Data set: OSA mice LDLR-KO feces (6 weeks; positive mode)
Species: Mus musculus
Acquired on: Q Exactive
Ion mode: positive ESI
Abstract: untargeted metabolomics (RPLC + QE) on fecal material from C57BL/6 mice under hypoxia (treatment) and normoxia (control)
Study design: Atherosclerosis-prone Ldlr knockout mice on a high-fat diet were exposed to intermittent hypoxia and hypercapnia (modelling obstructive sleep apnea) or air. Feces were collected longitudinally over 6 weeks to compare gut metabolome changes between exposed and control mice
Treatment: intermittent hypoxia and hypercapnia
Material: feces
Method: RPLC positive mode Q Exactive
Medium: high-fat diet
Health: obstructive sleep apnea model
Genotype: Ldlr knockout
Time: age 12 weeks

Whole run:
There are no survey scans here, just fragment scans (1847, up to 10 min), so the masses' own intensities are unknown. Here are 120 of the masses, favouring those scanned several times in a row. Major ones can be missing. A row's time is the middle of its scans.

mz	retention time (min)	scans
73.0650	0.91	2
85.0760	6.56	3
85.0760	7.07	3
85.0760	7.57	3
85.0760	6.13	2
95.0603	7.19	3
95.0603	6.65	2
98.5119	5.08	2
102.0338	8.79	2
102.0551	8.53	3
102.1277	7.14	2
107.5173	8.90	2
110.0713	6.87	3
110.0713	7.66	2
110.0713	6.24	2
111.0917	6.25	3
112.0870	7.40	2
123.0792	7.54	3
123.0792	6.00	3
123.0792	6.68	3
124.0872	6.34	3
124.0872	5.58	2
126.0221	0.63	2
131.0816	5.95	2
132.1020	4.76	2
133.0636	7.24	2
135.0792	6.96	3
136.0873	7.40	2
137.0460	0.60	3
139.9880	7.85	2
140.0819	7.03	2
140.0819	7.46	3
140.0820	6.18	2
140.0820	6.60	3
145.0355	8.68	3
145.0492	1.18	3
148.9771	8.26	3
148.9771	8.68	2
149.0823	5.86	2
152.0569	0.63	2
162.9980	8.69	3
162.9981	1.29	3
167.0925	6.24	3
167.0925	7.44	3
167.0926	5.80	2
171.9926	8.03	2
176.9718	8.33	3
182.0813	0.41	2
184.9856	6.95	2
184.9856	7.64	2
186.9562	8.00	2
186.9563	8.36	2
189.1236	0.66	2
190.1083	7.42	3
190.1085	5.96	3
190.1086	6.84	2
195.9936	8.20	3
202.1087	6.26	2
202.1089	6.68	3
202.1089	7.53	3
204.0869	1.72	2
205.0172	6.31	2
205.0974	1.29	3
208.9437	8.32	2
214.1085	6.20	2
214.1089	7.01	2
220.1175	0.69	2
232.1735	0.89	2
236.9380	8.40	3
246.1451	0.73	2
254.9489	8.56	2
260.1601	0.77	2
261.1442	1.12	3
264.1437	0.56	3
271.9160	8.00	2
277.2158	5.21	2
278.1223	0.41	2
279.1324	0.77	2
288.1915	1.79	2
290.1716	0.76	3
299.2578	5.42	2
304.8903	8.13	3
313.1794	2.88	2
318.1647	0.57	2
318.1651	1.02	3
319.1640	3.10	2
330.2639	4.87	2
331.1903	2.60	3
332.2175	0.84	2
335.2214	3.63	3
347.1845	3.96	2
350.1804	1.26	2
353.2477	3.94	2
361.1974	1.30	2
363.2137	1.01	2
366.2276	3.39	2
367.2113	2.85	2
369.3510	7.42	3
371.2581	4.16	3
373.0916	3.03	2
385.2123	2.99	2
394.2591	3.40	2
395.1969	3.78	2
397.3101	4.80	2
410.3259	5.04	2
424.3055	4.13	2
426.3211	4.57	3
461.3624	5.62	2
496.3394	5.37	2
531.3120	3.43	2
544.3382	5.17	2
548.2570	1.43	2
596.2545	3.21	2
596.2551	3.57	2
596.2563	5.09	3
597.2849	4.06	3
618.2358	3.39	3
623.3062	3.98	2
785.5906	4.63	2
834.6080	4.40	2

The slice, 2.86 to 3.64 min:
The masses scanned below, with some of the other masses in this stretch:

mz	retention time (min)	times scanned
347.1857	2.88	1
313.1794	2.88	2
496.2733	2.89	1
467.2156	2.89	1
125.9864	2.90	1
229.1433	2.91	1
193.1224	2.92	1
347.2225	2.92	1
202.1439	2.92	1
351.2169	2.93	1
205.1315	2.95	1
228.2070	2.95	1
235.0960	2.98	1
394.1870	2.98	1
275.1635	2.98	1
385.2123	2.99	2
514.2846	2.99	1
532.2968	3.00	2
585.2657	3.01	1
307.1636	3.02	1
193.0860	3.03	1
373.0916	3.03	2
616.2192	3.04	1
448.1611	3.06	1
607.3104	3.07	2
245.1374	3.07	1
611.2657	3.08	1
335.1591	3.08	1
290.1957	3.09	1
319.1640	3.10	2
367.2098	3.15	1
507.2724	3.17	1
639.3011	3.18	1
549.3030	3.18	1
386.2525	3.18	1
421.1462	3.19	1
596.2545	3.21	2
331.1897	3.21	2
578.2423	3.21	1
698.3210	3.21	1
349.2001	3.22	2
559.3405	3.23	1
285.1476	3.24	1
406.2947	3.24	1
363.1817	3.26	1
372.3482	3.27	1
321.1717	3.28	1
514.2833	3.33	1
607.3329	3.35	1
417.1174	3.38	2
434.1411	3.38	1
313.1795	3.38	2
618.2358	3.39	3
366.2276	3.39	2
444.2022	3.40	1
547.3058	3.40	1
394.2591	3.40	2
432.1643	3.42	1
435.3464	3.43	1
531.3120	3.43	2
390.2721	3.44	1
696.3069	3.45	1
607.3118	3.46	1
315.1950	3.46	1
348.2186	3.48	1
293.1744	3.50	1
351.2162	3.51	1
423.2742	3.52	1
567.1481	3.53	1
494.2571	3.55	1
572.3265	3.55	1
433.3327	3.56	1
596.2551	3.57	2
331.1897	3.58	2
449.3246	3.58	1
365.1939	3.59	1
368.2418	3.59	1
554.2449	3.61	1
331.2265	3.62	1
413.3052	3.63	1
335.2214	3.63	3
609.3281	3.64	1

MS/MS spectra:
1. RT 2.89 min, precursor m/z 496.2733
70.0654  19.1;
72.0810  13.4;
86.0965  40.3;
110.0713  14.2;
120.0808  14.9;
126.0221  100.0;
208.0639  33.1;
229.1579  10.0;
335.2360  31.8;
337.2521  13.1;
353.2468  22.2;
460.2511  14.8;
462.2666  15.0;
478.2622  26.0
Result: Likely CC(CCC(=O)NCCS(=O)(=O)O)C1CCC2C3C(O)CC4CC(=O)CCC4(C)C3CC(O)C12C or a close isomer (C26H43NO7S, [M+H-H2O]+). Confidence 0.81. Likely class: Steroids and steroid derivatives.
Annotated peaks: 478.2622 C26H40NO5S+; 460.2511 C26H38NO4S+; 353.2468 C24H33O2+; 337.2521 C24H33O+; 335.2360 C24H31O+; 229.1579 C16H21O+; 208.0639 C7H14NO4S+; 126.0221 C2H8NO3S+; 120.0808 C8H10N+; 86.0965 C5H12N+; 72.0810 C4H10N+; 70.0654 C4H8N+
Structure candidates, most likely first: CC(CCC(=O)NCCS(=O)(=O)O)C1CCC2C3C(O)CC4CC(=O)CCC4(C)C3CC(O)C12C as [M+H-H2O]+ 19%; CC(CCC(=O)NCCS(=O)(=O)O)C1CCC2C3CCC4CC(=O)CCC4(C)C3=CC(O)C12C as [M+H]+ (in silico) 11%; none of these 70%

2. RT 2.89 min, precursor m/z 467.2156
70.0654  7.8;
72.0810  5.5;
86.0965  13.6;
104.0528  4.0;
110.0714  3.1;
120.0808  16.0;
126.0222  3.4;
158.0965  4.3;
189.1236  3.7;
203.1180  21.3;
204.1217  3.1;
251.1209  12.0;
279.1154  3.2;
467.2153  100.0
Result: Ion C24H32N2NaO6+, likely [M+Na]+ of C24H32N2O6; structure open. This ion alone may not settle the call. Confidence 0.82.
Annotated peaks: 467.2153 precursor; 279.1154 C22H15+; 203.1180 C12H15N2O+; 158.0965 C11H12N+; 120.0808 C8H10N+; 86.0965 C5H12N+; 72.0810 C4H10N+; 70.0654 C4H8N+

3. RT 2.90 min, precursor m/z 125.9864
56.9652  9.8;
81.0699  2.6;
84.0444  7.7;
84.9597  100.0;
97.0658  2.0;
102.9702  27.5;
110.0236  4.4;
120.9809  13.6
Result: Probably not a sample metabolite as such: calcium adduct ion, CaC3H4NO2+. Confidence 0.65.

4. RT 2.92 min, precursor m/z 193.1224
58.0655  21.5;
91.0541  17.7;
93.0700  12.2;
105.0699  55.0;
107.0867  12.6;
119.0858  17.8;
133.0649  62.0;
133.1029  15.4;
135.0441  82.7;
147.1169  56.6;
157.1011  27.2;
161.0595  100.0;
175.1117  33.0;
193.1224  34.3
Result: Composition C12H17O2+; not identified further. Possibly formed in the source. Confidence 0.99.
Annotated peaks: 193.1224 precursor; 175.1117 C12H15O+; 157.1011 C12H13+; 147.1169 C11H15+; 135.0441 C8H7O2+; 133.0649 C9H9O+; 119.0858 C9H11+; 107.0867 C8H11+; 105.0699 C8H9+; 93.0700 C7H9+; 91.0541 C7H7+

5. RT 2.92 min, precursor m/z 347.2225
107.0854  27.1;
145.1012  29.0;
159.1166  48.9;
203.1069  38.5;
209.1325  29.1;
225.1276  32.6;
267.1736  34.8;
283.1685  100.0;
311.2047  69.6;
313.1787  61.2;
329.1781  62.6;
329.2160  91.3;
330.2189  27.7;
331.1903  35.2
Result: Fragments with one fitting formula: 159.1166 C12H15+, 145.1012 C11H13+, 107.0854 C8H11+. No confident formula. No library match.

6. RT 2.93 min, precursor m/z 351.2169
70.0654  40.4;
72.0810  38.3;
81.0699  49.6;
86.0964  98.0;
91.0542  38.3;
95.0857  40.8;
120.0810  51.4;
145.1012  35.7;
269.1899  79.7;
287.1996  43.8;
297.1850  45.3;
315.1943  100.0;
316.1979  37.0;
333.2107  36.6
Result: Losses from the precursor: 2 H2O to 315.1943, 3 H2O to 297.1850, CH2O2 + H2O to 287.1996. Fragments with one fitting formula: 145.1012 C11H13+, 120.0810 C8H10N+, 95.0857 C7H11+, 91.0542 C7H7+, 86.0964 C5H12N+, 81.0699 C6H9+, 72.0810 C4H10N+, 70.0654 C4H8N+. No confident formula. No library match.

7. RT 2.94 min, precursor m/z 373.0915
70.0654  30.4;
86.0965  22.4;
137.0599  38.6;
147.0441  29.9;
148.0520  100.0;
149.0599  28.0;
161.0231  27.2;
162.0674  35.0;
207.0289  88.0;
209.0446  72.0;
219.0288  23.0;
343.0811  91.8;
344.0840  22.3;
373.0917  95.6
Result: Losses from the precursor: CH2O to 343.0811. Fragments with one fitting formula: 86.0965 C5H12N+, 70.0654 C4H8N+. Candidate ion formulas, none certain: C11H21N2O10S+ 0.11; C20H13N4O4+ 0.09. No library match.

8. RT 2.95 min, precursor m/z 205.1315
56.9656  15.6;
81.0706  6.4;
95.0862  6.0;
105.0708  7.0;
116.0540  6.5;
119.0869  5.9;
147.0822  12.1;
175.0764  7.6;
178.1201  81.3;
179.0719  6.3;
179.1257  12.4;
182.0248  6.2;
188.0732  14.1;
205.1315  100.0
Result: Tentative composition C10H18N2NaO+. This scan alone may not settle the call. Confidence 0.83.
Annotated peaks: 205.1315 precursor; 178.1201 C9H17NNaO+; 105.0708 C8H9+; 95.0862 C7H11+; 81.0706 C6H9+

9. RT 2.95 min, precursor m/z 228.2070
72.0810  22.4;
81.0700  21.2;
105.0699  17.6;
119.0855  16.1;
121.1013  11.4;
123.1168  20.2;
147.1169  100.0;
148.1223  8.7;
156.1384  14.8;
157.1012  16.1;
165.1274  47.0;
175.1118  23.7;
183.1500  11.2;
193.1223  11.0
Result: Tentative composition C12H26N3O+. This spectrum alone may not be enough to confirm it.

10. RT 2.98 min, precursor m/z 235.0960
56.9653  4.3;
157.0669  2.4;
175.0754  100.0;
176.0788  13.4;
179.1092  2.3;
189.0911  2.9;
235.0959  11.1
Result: Ion C13H15O4+, likely [M+H]+ of C13H14O4; structure open. Confidence 0.85.
Annotated peaks: 235.0959 precursor; 175.0754 C11H11O2+

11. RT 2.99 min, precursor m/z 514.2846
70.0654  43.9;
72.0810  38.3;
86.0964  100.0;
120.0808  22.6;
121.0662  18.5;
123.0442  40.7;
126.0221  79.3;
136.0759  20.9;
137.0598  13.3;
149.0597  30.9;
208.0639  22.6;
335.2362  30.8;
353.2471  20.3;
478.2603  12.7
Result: Ion C26H44NO7S+, likely [M+H]+ of C26H43NO7S; structure open. Confidence 0.88. Likely class: Steroids and steroid derivatives.
Annotated peaks: 478.2603 C26H40NO5S+; 353.2471 C24H33O2+; 335.2362 C24H31O+; 208.0639 C7H14NO4S+; 149.0597 C9H9O2+; 137.0598 C8H9O2+; 136.0759 C8H10NO+; 126.0221 C2H8NO3S+; 123.0442 C7H7O2+; 120.0808 C8H10N+; 86.0964 C5H12N+; 72.0810 C4H10N+; 70.0654 C4H8N+
Structure candidates for C26H43NO7S [M+H]+, most likely first: 7-oxo-taurodeoxycholate, CC(CCC(=O)NCCS(=O)(=O)O)C1CCC2C3C(=O)CC4CC(O)CCC4(C)C3CC(O)C12C 18%; CC(CCC(=O)NCCS(=O)(=O)O)C1CCC2C3C(=O)C(O)C4CC(O)CCC4(C)C3CCC12C (in silico) 4%; CC(CCC(=O)NCCS(=O)(=O)O)C1CC(O)C2=C3CCC4CC(O)CCC4(C)C3CC(O)C21C (in silico) 3%; none of these 75%

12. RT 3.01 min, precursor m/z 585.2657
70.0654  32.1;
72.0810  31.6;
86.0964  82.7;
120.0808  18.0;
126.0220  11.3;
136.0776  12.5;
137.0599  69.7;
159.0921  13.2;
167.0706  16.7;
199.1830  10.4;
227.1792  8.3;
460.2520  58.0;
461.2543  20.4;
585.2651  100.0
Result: Fragments with one fitting formula: 120.0808 C8H10N+, 86.0964 C5H12N+, 72.0810 C4H10N+, 70.0654 C4H8N+. No confident formula. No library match.

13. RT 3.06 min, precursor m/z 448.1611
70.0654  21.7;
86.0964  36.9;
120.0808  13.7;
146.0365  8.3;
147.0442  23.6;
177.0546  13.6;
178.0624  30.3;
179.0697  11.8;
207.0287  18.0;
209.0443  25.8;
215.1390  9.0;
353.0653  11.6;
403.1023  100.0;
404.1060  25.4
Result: Losses from the precursor: C2H7N to 403.1023. Fragments with one fitting formula: 120.0808 C8H10N+, 86.0964 C5H12N+, 70.0654 C4H8N+. Candidate ion formulas, none certain: C22H26NO9+ 0.44. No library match.

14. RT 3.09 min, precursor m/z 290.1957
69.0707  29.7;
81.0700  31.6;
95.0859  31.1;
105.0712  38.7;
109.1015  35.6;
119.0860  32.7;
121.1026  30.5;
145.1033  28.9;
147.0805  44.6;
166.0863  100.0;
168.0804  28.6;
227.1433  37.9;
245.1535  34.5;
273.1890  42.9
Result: Fragments with one fitting formula: 119.0860 C9H11+, 109.1015 C8H13+, 105.0712 C8H9+, 95.0859 C7H11+, 81.0700 C6H9+, 69.0707 C5H9+. No confident formula. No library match.

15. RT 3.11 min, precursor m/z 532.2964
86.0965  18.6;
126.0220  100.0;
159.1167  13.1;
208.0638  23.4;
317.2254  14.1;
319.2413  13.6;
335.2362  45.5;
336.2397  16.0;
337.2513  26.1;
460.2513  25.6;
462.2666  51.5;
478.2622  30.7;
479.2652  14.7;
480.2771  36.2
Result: Ion C26H46NO8S+, likely [M+H]+ of C26H45NO8S; structure open. Confidence 0.89. Likely class: Steroids and steroid derivatives.
Annotated peaks: 478.2622 C26H40NO5S+; 460.2513 C26H38NO4S+; 337.2513 C24H33O+; 335.2362 C24H31O+; 319.2413 C24H31+; 317.2254 C24H29+; 208.0638 C7H14NO4S+; 159.1167 C12H15+; 126.0220 C2H8NO3S+; 86.0965 C5H12N+
Structure candidates for C26H45NO8S [M+H]+, most likely first: CC(CCC(=O)NCCS(=O)(=O)O)C1CCC2(O)C3C(O)CC4CC(O)CC(O)C4(C)C3CCC12C 6%; CC(CCC(=O)NCCS(=O)(=O)O)C1CCC2C3C(O)C(O)C4CC(O)CCC4(C)C3CC(O)C12C (in silico) 5%; CC(CCC(=O)NCCS(=O)(=O)O)C1CCC2C3C(O)CC4C(O)C(O)CCC4(C)C3CC(O)C12C 3%; none of these 86%

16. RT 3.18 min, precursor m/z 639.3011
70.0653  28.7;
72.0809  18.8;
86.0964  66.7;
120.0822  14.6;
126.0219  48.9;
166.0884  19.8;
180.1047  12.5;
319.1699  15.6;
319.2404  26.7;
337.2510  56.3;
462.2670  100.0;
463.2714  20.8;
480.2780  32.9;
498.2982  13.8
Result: Tentative composition C28H51N2O10S2+. Confidence 0.59.
Annotated peaks: 180.1047 C7H18NO2S+; 166.0884 C6H16NO2S+; 126.0219 C2H8NO3S+; 86.0964 C5H12N+; 72.0809 C4H10N+; 70.0653 C4H8N+
Structure candidates for C28H50N2O10S2 [M+H]+, most likely first: CC(CCC(=O)NCCS(=O)(=O)O)C1CCC2C3C(O)CC4CC(OS(=O)(=O)OCCN)CCC4(C)C3CC(O)C12C (in silico) 10%; none of these 90%

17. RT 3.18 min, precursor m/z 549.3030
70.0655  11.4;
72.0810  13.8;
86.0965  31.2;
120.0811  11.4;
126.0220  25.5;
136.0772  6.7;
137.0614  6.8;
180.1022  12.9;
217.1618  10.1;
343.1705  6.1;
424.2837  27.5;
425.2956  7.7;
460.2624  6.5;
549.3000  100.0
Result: Fragments with one fitting formula: 120.0811 C8H10N+, 86.0965 C5H12N+, 72.0810 C4H10N+, 70.0655 C4H8N+. No confident formula. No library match.

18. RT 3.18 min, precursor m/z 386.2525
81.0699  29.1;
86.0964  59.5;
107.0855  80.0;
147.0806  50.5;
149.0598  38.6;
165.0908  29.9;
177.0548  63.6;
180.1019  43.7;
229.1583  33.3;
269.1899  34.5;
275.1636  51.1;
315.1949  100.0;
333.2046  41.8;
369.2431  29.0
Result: Tentative composition C20H36NO6+. Confidence 0.76.
Annotated peaks: 333.2046 C20H29O4+; 315.1949 C20H27O3+; 275.1636 C17H23O3+; 269.1899 C19H25O+; 180.1019 C10H14NO2+; 177.0548 C10H9O3+; 165.0908 C10H13O2+; 149.0598 C9H9O2+; 147.0806 C10H11O+; 107.0855 C8H11+; 81.0699 C6H9+

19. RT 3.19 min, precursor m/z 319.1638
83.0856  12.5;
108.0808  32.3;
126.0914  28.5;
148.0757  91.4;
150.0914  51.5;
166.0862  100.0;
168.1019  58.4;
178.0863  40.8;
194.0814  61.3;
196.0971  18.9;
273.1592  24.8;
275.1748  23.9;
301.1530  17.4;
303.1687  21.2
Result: Ion C17H23N2O4+, likely [M+H]+ of C17H22N2O4; structure open. Confidence 0.82.
Annotated peaks: 301.1530 C17H21N2O3+; 275.1748 C16H23N2O2+; 273.1592 C16H21N2O2+; 196.0971 C10H14NO3+; 194.0814 C10H12NO3+; 178.0863 C10H12NO2+; 168.1019 C9H14NO2+; 166.0862 C9H12NO2+; 150.0914 C9H12NO+; 148.0757 C9H10NO+; 126.0914 C7H12NO+; 108.0808 C7H10N+; 83.0856 C6H11+

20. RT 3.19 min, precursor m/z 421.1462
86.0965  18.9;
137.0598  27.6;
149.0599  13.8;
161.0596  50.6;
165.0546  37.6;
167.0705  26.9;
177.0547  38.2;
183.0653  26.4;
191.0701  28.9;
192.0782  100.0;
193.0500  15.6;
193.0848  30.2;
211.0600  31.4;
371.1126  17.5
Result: Fragments with one fitting formula: 86.0965 C5H12N+. No confident formula. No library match.

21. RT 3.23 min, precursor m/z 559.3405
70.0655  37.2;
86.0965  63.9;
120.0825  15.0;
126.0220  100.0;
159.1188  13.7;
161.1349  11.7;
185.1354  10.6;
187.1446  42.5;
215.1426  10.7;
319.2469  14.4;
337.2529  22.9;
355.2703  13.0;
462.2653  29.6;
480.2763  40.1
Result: Tentative composition C28H51N2O7S+. Confidence 0.59.
Annotated peaks: 480.2763 C26H42NO5S+; 462.2653 C26H40NO4S+; 337.2529 C16H37N2O3S+; 215.1426 C15H19O+; 187.1446 C9H19N2O2+; 185.1354 C11H21S+; 161.1349 C9H21S+; 126.0220 C2H8NO3S+; 86.0965 C5H12N+; 70.0655 C4H8N+
Structure candidates for C28H47NO7S [M+NH4]+, most likely first: CC(CCC(=O)NCCS(=O)(=O)O)C1CCC2C3C(=O)CC4CC(OCCO)CCC4(C)C3CCC12C (in silico) 11%; none of these 89%

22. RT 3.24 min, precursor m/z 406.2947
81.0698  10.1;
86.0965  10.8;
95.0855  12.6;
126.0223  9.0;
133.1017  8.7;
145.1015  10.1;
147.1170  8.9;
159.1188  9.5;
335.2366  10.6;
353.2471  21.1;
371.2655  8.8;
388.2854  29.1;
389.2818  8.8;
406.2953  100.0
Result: Composition C24H40NO4+; not identified further. Confidence 0.97. Likely class: Steroids and steroid derivatives. This scan alone may not settle the call.
Annotated peaks: 406.2953 precursor; 388.2854 C24H38NO3+; 353.2471 C24H33O2+; 335.2366 C24H31O+; 147.1170 C11H15+; 145.1015 C11H13+; 133.1017 C10H13+; 95.0855 C7H11+; 86.0965 C5H12N+; 81.0698 C6H9+

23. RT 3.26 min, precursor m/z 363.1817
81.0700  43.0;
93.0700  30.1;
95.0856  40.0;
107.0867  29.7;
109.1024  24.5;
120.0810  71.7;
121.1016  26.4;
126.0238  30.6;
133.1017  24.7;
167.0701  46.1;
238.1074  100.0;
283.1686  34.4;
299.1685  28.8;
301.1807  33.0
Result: Fragments with one fitting formula: 133.1017 C10H13+, 121.1016 C9H13+, 120.0810 C8H10N+, 109.1024 C8H13+, 107.0867 C8H11+, 95.0856 C7H11+, 93.0700 C7H9+, 81.0700 C6H9+. No confident formula. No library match.

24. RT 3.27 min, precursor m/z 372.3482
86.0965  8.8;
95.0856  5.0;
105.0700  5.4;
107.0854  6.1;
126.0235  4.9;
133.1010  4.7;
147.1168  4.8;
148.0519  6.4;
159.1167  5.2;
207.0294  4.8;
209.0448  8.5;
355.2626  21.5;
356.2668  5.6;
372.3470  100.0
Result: Tentative composition C22H46NO3+. This scan alone may not settle the call.

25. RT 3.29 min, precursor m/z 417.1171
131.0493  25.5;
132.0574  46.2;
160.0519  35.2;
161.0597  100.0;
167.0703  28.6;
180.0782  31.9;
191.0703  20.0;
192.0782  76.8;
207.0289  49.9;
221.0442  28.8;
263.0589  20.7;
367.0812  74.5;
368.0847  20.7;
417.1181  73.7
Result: Ion C21H21O9+, likely [M+H]+ of C21H20O9; structure open. Confidence 0.98.
Annotated peaks: 417.1181 precursor; 367.0812 C20H15O7+; 221.0442 C11H9O5+; 207.0289 C10H7O5+; 191.0703 C11H11O3+; 167.0703 C9H11O3+; 161.0597 C10H9O2+; 131.0493 C9H7O+
Structure candidates for C21H20O9 [M+H]+, most likely first: Cleomiscosin C, COc1cc(C2Oc3c(OC)cc4ccc(=O)oc4c3OC2CO)cc(OC)c1O 14%; Clemiscosin D, COc1cc(C2Oc3c(c(OC)cc4ccc(=O)oc34)OC2CO)cc(OC)c1O 7%; Aleuritin, COc1cc(C2Oc3c(OC)cc4oc(=O)ccc4c3OC2CO)cc(OC)c1O 4%; none of these 75%

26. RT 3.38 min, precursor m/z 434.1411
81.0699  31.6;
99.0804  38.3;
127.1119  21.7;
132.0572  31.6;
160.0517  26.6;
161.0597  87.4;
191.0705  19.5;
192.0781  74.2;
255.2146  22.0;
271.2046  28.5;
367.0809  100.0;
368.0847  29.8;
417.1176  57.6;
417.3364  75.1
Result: Comes out with scan 25, and together they fit one molecule, C21H20O9, as [M+H]+ there and [M+NH4]+ here. [M+NH4]+ of C21H20O9; a weak lead is Cleomiscosin C, COc1cc(C2Oc3c(OC)cc4ccc(=O)oc4c3OC2CO)cc(OC)c1O or something close to it. Confidence 0.51. Likely class: Coumarinolignans.
Annotated peaks: 417.1176 C21H21O9+; 367.0809 C20H15O7+; 191.0705 C11H11O3+; 161.0597 C10H9O2+; 127.1119 C8H15O+; 99.0804 C6H11O+; 81.0699 C6H9+
Structure candidates for C21H20O9 [M+NH4]+, most likely first: Cleomiscosin C, COc1cc(C2Oc3c(OC)cc4ccc(=O)oc4c3OC2CO)cc(OC)c1O 11%; none of these 89%

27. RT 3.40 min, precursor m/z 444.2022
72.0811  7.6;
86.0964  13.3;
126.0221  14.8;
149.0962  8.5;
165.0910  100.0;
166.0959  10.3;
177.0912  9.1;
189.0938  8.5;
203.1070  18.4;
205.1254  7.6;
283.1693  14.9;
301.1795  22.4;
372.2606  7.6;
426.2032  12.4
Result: Fragments with one fitting formula: 86.0964 C5H12N+, 72.0811 C4H10N+. No confident formula. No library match.

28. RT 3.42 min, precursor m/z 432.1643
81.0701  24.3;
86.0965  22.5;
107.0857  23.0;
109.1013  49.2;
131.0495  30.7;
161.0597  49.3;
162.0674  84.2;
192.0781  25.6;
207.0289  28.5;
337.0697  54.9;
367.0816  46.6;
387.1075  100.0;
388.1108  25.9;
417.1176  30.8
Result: Losses from the precursor: C2H7N to 387.1075. Fragments with one fitting formula: 109.1013 C8H13+, 107.0857 C8H11+, 86.0965 C5H12N+, 81.0701 C6H9+. Candidate ion formulas, none certain: C22H26NO8+ 0.39. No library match.

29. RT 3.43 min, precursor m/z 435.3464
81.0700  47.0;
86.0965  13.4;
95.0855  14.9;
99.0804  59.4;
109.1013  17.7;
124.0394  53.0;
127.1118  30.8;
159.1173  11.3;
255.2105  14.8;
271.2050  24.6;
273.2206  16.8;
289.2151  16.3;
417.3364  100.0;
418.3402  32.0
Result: Losses from the precursor: H2O to 417.3364. Fragments with one fitting formula: 159.1173 C12H15+, 109.1013 C8H13+, 95.0855 C7H11+, 86.0965 C5H12N+, 81.0700 C6H9+. No confident formula. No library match.

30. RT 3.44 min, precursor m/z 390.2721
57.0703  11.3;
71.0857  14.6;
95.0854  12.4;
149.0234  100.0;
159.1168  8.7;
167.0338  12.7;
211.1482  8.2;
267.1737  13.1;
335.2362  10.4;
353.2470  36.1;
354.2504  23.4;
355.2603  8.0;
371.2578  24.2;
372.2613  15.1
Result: Composition C24H37O4+; not identified further. Confidence 0.92. Likely class: Steroids and steroid derivatives. The selected precursor is its M+1 isotope peak.

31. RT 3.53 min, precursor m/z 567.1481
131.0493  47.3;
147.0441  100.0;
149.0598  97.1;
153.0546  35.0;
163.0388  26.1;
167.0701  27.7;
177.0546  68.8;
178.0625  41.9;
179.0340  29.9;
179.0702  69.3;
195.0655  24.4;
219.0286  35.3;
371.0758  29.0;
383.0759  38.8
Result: No confident formula. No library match.

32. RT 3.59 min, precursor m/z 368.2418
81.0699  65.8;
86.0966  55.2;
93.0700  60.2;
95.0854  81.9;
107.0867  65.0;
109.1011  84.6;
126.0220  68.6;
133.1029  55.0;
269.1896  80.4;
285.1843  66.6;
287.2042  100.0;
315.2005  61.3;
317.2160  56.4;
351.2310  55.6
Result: Tentative composition C20H34NO5+. Much of the strong signal is not assigned to this ion.

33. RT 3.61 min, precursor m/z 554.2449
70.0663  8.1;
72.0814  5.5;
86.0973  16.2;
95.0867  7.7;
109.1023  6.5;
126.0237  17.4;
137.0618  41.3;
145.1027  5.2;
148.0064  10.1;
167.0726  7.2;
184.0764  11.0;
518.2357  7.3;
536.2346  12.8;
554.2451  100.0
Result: Losses from the precursor: H2O to 536.2346. Fragments with one fitting formula: 109.1023 C8H13+, 95.0867 C7H11+, 86.0973 C5H12N+, 72.0814 C4H10N+, 70.0663 C4H8N+. No confident formula. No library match.

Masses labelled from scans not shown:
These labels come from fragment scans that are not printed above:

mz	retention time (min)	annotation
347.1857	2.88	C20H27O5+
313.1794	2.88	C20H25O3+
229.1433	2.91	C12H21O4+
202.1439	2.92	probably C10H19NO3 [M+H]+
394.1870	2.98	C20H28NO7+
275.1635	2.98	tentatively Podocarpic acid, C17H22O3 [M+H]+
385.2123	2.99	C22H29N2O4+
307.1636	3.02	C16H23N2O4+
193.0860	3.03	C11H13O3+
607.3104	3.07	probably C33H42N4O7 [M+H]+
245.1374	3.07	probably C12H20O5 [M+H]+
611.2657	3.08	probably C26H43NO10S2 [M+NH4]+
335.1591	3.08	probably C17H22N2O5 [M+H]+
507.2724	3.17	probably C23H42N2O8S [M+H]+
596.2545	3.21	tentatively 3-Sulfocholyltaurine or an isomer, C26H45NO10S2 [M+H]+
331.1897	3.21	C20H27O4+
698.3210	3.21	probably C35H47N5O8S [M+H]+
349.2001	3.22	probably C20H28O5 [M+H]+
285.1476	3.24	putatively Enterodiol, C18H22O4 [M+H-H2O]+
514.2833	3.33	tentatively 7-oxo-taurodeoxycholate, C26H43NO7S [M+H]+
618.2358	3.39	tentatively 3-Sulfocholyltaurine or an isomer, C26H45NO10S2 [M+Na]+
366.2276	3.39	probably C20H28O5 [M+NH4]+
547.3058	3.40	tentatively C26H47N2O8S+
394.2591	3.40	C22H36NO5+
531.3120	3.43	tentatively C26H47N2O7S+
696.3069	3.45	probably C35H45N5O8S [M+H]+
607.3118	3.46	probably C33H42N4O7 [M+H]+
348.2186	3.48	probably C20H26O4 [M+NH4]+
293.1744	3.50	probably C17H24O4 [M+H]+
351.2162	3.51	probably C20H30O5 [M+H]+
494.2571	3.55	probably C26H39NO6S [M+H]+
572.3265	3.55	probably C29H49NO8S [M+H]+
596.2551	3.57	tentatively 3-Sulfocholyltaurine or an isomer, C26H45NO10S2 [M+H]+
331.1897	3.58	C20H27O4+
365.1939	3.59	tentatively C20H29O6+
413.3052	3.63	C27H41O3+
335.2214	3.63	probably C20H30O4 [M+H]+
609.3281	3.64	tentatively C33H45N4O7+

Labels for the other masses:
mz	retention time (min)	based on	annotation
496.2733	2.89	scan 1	likely CC(CCC(=O)NCCS(=O)(=O)O)C1CCC2C3C(O)CC4CC(=O)CCC4(C)C3CC(O)C12C or an isomer, C26H43NO7S [M+H-H2O]+
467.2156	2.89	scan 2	probably C24H32N2O6 [M+Na]+
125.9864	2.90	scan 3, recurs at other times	probably a calcium adduct ion (perhaps background, or a peak's tail)
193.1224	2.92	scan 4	C12H17O2+
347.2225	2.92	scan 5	not assigned
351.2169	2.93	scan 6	not assigned
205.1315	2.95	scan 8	tentatively C10H18N2NaO+
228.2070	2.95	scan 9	tentatively C12H26N3O+
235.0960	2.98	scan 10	probably C13H14O4 [M+H]+
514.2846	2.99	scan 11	probably C26H43NO7S [M+H]+
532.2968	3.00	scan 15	probably C26H45NO8S [M+H]+
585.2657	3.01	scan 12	not assigned
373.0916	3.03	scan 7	not assigned
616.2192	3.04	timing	probably [M+Na]+ of the molecule that gives 611.2657 (C26H43NO10S2)
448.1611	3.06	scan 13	not assigned
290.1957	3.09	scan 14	not assigned
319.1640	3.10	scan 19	probably C17H22N2O4 [M+H]+
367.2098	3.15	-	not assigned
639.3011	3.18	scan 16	tentatively C28H51N2O10S2+
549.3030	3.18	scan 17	not assigned
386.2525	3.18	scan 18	tentatively C20H36NO6+
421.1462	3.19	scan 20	not assigned
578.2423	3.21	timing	probably [M+H-H2O]+ of the molecule that gives 596.2545 (tentatively 3-Sulfocholyltaurine or an isomer)
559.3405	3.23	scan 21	tentatively C28H51N2O7S+
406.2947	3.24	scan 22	probably C24H40NO4+
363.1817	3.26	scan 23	not assigned
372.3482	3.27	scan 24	tentatively C22H46NO3+
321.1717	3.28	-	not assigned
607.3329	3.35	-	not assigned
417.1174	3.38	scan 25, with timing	probably [M+H]+ of the molecule that gives 434.1411 (tentatively Cleomiscosin C or an isomer)
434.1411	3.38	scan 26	tentatively Cleomiscosin C or an isomer, C21H20O9 [M+NH4]+
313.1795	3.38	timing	probably [M+H-2H2O]+ of the molecule that gives 366.2276 (C20H28O5)
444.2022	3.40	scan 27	not assigned
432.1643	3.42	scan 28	not assigned
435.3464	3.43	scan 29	not assigned
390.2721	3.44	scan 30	perhaps an isotope peak of C24H37O4+
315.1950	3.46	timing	probably [M+H-2H2O]+ of the molecule that gives 351.2162 (C20H30O5)
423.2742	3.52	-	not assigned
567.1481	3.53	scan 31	not assigned
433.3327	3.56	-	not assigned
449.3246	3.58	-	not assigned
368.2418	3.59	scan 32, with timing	probably [M+NH4]+ of the molecule that gives 351.2162 (C20H30O5)
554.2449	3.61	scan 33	not assigned
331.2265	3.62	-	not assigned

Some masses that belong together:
- At 3.08 min, 2 masses probably come from one molecule, C26H43NO10S2: 611.2657 [M+NH4]+ and 616.2192 [M+Na]+.
- At 3.21 min, 2 masses probably come from one molecule, tentatively 3-Sulfocholyltaurine or an isomer (C26H45NO10S2): 596.2545 [M+H]+ and 578.2423 [M+H-H2O]+.
- At 3.38 min, 2 masses probably come from one molecule, tentatively Cleomiscosin C or an isomer (C21H20O9): 434.1411 [M+NH4]+ and 417.1174 [M+H]+.
- At 3.39 min, 2 masses probably come from one molecule, C20H28O5: 366.2276 [M+NH4]+ and 313.1795 [M+H-2H2O]+.
- At 3.51 min, 3 masses probably come from one molecule, C20H30O5: 351.2162 [M+H]+, 368.2418 [M+NH4]+ and 315.1950 [M+H-2H2O]+.